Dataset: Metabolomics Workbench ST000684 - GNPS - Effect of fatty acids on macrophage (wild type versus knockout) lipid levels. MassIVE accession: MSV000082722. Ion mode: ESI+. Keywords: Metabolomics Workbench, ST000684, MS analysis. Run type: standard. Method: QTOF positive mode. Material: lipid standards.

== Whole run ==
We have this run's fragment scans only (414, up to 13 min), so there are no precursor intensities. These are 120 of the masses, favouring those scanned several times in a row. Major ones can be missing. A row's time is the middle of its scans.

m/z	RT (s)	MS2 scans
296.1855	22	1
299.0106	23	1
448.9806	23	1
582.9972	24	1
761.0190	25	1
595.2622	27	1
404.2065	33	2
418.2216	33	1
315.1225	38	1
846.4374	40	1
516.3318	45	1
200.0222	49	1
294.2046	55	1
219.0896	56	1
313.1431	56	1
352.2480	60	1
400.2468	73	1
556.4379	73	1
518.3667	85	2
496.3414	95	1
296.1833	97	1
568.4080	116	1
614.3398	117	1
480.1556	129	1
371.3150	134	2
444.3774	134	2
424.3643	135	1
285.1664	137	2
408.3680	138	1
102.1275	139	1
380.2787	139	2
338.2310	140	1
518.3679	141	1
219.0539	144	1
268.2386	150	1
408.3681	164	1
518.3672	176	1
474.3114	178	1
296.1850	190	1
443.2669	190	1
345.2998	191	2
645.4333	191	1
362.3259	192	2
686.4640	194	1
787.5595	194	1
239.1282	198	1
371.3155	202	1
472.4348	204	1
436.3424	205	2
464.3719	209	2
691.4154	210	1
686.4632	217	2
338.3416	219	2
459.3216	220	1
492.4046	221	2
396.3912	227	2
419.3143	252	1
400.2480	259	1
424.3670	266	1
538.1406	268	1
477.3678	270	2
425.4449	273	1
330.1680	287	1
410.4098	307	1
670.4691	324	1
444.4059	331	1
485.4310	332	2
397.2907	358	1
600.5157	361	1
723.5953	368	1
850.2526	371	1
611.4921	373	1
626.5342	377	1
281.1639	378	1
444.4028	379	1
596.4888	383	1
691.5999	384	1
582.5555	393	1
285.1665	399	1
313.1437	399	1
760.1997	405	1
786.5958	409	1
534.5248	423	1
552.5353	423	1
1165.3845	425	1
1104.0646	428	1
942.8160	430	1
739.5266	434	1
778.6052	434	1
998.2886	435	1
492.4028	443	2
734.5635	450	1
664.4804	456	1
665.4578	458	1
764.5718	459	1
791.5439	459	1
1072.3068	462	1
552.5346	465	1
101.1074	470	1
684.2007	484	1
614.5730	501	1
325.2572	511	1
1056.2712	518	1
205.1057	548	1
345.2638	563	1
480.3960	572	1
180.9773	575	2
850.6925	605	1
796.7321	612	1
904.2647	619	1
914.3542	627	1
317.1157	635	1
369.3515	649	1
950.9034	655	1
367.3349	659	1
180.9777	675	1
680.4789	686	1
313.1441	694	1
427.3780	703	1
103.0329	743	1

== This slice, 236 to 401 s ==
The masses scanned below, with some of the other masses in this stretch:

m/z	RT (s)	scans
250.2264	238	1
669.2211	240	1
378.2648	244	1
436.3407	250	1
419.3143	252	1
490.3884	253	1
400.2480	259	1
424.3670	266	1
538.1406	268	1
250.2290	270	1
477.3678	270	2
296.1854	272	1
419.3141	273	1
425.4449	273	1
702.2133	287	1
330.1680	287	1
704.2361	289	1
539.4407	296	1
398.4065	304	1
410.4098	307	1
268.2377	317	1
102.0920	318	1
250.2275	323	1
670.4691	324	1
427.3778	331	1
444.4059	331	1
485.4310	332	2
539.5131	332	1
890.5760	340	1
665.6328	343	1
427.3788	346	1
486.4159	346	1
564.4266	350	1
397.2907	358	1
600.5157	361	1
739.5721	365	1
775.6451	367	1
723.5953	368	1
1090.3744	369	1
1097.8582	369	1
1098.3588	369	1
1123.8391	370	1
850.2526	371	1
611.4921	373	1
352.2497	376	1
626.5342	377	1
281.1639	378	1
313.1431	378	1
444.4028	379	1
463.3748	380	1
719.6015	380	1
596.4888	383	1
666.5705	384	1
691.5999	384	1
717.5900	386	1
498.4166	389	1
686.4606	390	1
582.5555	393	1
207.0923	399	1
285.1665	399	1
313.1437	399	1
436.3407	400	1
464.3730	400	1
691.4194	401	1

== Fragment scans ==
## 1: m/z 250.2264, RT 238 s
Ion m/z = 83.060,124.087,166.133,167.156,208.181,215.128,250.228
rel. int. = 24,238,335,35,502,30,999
C15H28N3+; most likely C15H27N3 as [M+H]+. No structure assigned. Confidence 0.85.
Peaks: 83.060 = C4H7N2+; 124.087 = C6H10N3+; 166.133 = C9H16N3+ (C6H12 lost); 208.181 = C12H22N3+ (C3H6 lost); 250.228 = C15H28N3+ precursor

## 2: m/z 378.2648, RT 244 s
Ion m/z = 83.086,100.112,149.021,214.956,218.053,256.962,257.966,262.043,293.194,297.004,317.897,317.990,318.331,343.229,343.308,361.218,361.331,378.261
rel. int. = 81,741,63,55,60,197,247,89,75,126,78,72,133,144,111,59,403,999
Tentative composition C22H36NO4+.

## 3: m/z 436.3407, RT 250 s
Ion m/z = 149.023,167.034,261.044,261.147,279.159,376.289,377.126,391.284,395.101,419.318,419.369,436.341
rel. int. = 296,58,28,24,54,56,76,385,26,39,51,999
C26H46NO4+; most likely C26H42O4 as [M+NH4]+. No structure assigned. Confidence 0.92.
Peaks: 149.023 = C8H5O3+; 167.034 = C8H7O4+; 279.159 = C16H23O4+; 391.284 = C24H39O4+ (C2H7N lost); 419.318 = C26H43O4+ (NH3 lost); 436.341 = C26H46NO4+ precursor

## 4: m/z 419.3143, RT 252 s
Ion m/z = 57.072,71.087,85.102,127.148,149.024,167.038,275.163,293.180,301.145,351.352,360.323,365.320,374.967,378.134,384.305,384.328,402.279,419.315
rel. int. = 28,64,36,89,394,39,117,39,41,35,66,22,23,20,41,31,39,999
Elutes with scan 3, and the two masses fit one molecule, C26H42O4, as [M+NH4]+ there and [M+H]+ here. The ion is then C26H43O4+.
Peaks: 85.102 = C6H13+; 127.148 = C9H19+; 149.024 = C8H5O3+; 275.163 = C17H23O3+; 419.315 = C26H43O4+ precursor

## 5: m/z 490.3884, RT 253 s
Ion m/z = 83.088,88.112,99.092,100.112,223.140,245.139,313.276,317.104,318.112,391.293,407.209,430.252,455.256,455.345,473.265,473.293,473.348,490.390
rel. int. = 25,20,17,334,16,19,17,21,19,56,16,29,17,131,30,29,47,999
Small ions: 100.112 C6H14N+, 99.092 C5H11N2+, 88.112 C5H14N+.

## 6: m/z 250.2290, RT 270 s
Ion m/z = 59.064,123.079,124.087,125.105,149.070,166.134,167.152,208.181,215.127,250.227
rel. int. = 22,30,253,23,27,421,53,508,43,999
C15H28N3+; most likely C15H27N3 as [M+H]+. No structure assigned. Confidence 0.85.
Peaks: 124.087 = C6H10N3+; 166.134 = C9H16N3+ (C6H12 lost); 208.181 = C12H22N3+ (C3H6 lost); 250.227 = C15H28N3+ precursor

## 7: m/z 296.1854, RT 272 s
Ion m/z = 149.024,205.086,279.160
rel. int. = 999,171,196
[M+NH4]+ of C16H22O4; probably Dibutyl phthalate, CCCCOC(=O)c1ccccc1C(=O)OCCCC or a near isomer. Confidence 0.90.
Peaks: 149.024 = C8H5O3+; 279.160 = C16H23O4+ (NH3 lost)
Candidates for C16H22O4 [M+NH4]+, with the chance of each: 45% Dibutyl phthalate, CCCCOC(=O)c1ccccc1C(=O)OCCCC; 3% Diisobutyl phthalate, CC(C)COC(=O)c1ccccc1C(=O)OCC(C)C; 52% something else

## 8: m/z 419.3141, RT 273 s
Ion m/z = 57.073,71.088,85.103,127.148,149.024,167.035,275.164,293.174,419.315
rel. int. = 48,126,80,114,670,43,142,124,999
[M+H]+ of C26H42O4; probably Diisononyl phthalate, CC(C)CCCCCCOC(=O)c1ccccc1C(=O)OCCCCCCC(C)C or a near isomer. Confidence 0.76.
Peaks: 127.148 = C9H19+; 149.024 = C8H5O3+; 167.035 = C8H7O4+; 275.164 = C17H23O3+; 293.174 = C17H25O4+; 419.315 = C26H43O4+ precursor

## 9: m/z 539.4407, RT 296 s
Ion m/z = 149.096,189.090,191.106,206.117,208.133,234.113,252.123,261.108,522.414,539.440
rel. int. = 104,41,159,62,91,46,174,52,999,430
Tentative composition C31H59N2O5+. Confidence 0.56.
Peaks: 149.096 = C10H13O+; 189.090 = C12H13O2+; 191.106 = C12H15O2+; 206.117 = C12H16NO2+; 208.133 = C12H18NO2+; 234.113 = C13H16NO3+; 252.123 = C13H18NO4+; 522.414 = C31H56NO5+ (NH3 lost); 539.440 = C31H59N2O5+ precursor

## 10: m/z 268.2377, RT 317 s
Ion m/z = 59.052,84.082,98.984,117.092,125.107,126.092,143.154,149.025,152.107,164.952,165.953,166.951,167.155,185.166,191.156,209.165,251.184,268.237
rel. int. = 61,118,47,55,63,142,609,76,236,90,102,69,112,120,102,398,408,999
Neutral losses: C3H9N to 209.165. Small ions: 167.155 C10H19N2+, 143.154 C8H19N2+, 125.107 C7H13N2+, 84.082 C5H10N+. Commonly read as 84.082 (lysine or pipecolate immonium), though other structures fit.

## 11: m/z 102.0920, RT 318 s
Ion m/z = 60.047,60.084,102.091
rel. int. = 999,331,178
Tentative composition C5H12NO+.

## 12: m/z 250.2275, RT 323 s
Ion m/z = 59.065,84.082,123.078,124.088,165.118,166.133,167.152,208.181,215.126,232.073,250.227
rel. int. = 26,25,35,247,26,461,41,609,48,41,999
C15H28N3+; most likely C15H27N3 as [M+H]+. No structure assigned. Confidence 0.85.
Peaks: 84.082 = C5H10N+; 124.088 = C6H10N3+; 166.133 = C9H16N3+ (C6H12 lost); 208.181 = C12H22N3+ (C3H6 lost); 250.227 = C15H28N3+ precursor

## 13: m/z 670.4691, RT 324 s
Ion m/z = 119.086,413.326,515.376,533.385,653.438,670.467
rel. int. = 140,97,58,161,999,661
C40H64NO7+; most likely C40H60O7 as [M+NH4]+. No structure assigned. Confidence 0.79.
Peaks: 119.086 = C9H11+; 413.326 = C24H45O5+; 515.376 = C32H51O5+; 533.385 = C32H53O6+; 653.438 = C40H61O7+ (NH3 lost); 670.467 = C40H64NO7+ precursor

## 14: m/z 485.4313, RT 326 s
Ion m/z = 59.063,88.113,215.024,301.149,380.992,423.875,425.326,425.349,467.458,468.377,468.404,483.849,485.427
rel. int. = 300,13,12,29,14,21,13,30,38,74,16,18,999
Tentative composition C28H57N2O4+. This ion alone may not settle the call.

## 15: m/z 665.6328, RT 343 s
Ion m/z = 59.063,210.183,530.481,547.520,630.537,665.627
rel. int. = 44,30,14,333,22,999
Ranked ion formulas (unconfirmed): C45H81N2O+, score 0.21.

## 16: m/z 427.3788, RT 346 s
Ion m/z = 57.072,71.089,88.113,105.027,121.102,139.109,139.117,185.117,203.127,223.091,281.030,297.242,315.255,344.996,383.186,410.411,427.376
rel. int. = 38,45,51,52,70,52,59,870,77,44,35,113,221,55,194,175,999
C26H51O4+; most likely C26H50O4 as [M+H]+. No structure assigned. This scan alone may not settle the call. Confidence 0.92.
Peaks: 121.102 = C9H13+; 185.117 = C10H17O3+; 203.127 = C10H19O4+; 297.242 = C18H33O3+; 315.255 = C18H35O4+; 427.376 = C26H51O4+ precursor
Candidates for C26H50O4 [M+H]+, with the chance of each: 6% bis (2ethylhexyl) sebacate, CCCCC(CC)COC(=O)CCCCCCCCC(=O)OCC(CC)CCCC; 5% Dioctyl sebacate, CCCCCCCCOC(=O)CCCCCCCCC(=O)OCCCCCCCC; 89% something else

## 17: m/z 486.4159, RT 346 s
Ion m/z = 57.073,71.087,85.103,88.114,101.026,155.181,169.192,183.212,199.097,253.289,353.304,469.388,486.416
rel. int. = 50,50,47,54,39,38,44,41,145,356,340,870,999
The ion is C28H56NO5+. Confidence 0.98.
Peaks: 183.212 = C13H27+; 199.097 = C10H15O4+; 253.289 = C18H37+; 353.304 = C22H41O3+; 469.388 = C28H53O5+ (NH3 lost); 486.416 = C28H56NO5+ precursor

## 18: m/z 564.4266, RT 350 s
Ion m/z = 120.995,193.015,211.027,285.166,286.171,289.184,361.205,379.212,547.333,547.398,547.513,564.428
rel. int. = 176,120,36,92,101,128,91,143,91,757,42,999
Tentatively Propanoic acid, 3,3'-sulfonylbis-, didodecyl ester, CCCCCCCCCCCCOC(=O)CCS(=O)(=O)CCC(=O)OCCCCCCCCCCCC or a related isomer (C30H58O6S, [M+NH4]+). Confidence 0.58.
Peaks: 120.995 = C3H5O3S+; 193.015 = C6H9O5S+; 211.027 = C6H11O6S+; 285.166 = C19H25S+; 289.184 = C15H29O3S+; 379.212 = C18H35O6S+; 547.398 = C30H59O6S+ (NH3 lost); 564.428 = C30H62NO6S+ precursor

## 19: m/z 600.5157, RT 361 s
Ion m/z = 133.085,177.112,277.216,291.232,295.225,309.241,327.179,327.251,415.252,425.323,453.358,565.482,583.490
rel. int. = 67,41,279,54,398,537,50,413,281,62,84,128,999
Tentative composition C35H70NO6+. Confidence 0.70.
Peaks: 277.216 = C18H29O2+; 291.232 = C19H31O2+; 295.225 = C18H31O3+; 309.241 = C19H33O3+; 327.251 = C19H35O4+; 565.482 = C35H65O5+ (H2O + NH3 lost); 583.490 = C35H67O6+ (NH3 lost)

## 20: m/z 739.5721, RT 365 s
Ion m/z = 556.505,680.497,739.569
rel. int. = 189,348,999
C40H81N2NaO6P+; most likely C40H81N2O6P as [M+Na]+. No structure assigned. Confidence 0.89.
Peaks: 680.497 = C37H72NNaO6P+ (C3H9N lost); 739.569 = C40H81N2NaO6P+ precursor

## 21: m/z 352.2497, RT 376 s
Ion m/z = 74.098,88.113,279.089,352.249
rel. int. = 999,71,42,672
Ranked ion formulas (unconfirmed): C17H38NO4S+, score 0.51; C20H34NO4+, score 0.32. Under C17H38NO4S+: assigned product ions: 88.113 C5H14N+, 74.098 C4H12N+.

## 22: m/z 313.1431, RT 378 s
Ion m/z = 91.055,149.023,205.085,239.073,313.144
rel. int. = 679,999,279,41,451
[M+H]+ of C19H20O4; probably Benzyl butyl phthalate, CCCCOC(=O)c1ccccc1C(=O)OCc1ccccc1 or a near isomer. Confidence 0.81. Likely class: Benzene and substituted derivatives.
Peaks: 91.055 = C7H7+; 149.023 = C8H5O3+; 205.085 = C12H13O3+; 313.144 = C19H21O4+ precursor
Candidates for C19H20O4 [M+H]+, with the chance of each: 45% Benzyl butyl phthalate, CCCCOC(=O)c1ccccc1C(=O)OCc1ccccc1; 55% something else

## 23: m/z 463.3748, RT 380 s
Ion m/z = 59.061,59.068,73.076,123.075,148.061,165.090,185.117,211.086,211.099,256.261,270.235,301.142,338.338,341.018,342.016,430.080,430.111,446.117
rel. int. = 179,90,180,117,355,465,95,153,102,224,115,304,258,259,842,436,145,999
Small ions: 73.076 C3H9N2+, 59.061 C2H7N2+.

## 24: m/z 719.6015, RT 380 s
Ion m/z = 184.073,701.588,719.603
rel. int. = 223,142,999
Level 3: SM 35:0;O2 | C40H83N2O6P | [M+H]+. Sum composition; the individual chains are not resolved.
Peaks: 184.073 = C5H15NO4P+; 719.603 = C40H84N2O6P+ precursor

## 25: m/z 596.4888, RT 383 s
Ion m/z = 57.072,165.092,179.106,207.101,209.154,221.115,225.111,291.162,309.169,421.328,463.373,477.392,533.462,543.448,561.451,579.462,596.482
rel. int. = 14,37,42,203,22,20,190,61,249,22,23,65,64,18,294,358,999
Tentative composition C35H66NO6+. Confidence 0.66.
Peaks: 165.092 = C10H13O2+; 179.106 = C11H15O2+; 207.101 = C12H15O3+; 209.154 = C13H21O2+; 221.115 = C13H17O3+; 225.111 = C12H17O4+; 309.169 = C17H25O5+; 421.328 = C26H45O4+; 463.373 = C29H51O4+; 477.392 = C30H53O4+; 561.451 = C35H61O5+ (H2O + NH3 lost); 579.462 = C35H63O6+ (NH3 lost); 596.482 = C35H66NO6+ precursor

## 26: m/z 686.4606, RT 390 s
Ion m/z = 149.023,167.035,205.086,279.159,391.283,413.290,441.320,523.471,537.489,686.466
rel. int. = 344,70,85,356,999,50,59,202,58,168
Ranked ion formulas (unconfirmed): C40H64NO8+, score 0.20.

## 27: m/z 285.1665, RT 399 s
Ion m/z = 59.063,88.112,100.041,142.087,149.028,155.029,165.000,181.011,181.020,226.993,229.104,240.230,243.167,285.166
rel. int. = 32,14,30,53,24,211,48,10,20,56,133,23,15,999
Neutral losses: C4H8 to 229.104. Small ions: 88.112 C5H14N+.

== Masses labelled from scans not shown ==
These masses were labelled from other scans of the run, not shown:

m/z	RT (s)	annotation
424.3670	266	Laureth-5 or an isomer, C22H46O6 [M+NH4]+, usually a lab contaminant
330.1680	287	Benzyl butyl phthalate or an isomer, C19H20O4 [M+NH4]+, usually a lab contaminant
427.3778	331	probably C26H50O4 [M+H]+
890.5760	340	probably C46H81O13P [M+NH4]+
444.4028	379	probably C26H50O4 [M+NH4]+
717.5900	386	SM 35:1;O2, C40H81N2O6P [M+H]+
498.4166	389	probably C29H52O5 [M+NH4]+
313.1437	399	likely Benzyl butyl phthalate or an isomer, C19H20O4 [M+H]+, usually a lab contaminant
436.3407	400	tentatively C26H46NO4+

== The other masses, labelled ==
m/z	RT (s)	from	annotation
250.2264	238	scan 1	probably C15H27N3 [M+H]+
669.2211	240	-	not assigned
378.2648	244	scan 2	tentatively C22H36NO4+
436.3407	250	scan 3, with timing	probably [M+NH4]+ of the molecule that gives 419.3143 (C26H42O4)
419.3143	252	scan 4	probably C26H42O4 [M+H]+
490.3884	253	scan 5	not assigned
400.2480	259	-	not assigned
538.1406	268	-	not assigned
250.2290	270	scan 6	probably C15H27N3 [M+H]+
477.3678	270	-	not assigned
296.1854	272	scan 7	likely Dibutyl phthalate or an isomer, C16H22O4 [M+NH4]+, usually a lab contaminant
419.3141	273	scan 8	likely Diisononyl phthalate or an isomer, C26H42O4 [M+H]+, usually a lab contaminant
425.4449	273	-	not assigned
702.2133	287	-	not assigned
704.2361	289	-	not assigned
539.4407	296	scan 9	tentatively C31H59N2O5+
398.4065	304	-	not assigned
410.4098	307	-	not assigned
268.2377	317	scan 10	not assigned
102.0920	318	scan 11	tentatively C5H12NO+
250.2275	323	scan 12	probably C15H27N3 [M+H]+
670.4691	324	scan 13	probably C40H60O7 [M+NH4]+
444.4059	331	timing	probably [M+NH4]+ of the molecule that gives 427.3778 (C26H50O4)
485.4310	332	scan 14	tentatively C28H57N2O4+
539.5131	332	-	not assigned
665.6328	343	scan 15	not assigned
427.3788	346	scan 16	probably C26H50O4 [M+H]+
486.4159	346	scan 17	C28H56NO5+
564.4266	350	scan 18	tentatively Propanoic acid, 3,3'-sulfonylbis-, didodecyl ester or an isomer, C30H58O6S [M+NH4]+, usually a lab contaminant
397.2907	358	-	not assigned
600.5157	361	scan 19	tentatively C35H70NO6+
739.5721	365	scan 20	probably C40H81N2O6P [M+Na]+
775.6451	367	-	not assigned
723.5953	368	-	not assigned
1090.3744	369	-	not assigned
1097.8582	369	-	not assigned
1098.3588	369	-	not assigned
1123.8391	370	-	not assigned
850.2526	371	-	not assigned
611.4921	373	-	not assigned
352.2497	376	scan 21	not assigned
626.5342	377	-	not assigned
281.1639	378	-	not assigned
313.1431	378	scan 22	likely Benzyl butyl phthalate or an isomer, C19H20O4 [M+H]+, usually a lab contaminant
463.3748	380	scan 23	not assigned
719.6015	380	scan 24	SM 35:0;O2, C40H83N2O6P [M+H]+
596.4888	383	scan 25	tentatively C35H66NO6+
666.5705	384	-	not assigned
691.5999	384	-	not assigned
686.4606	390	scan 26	not assigned
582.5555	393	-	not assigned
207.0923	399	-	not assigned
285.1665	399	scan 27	not assigned
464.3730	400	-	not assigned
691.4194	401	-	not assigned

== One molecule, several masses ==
- At 252 s, 2 masses probably come from one molecule, C26H42O4: 419.3143 [M+H]+ and 436.3407 [M+NH4]+.
- At 331 s, 2 masses probably come from one molecule, C26H50O4: 427.3778 [M+H]+ and 444.4059 [M+NH4]+.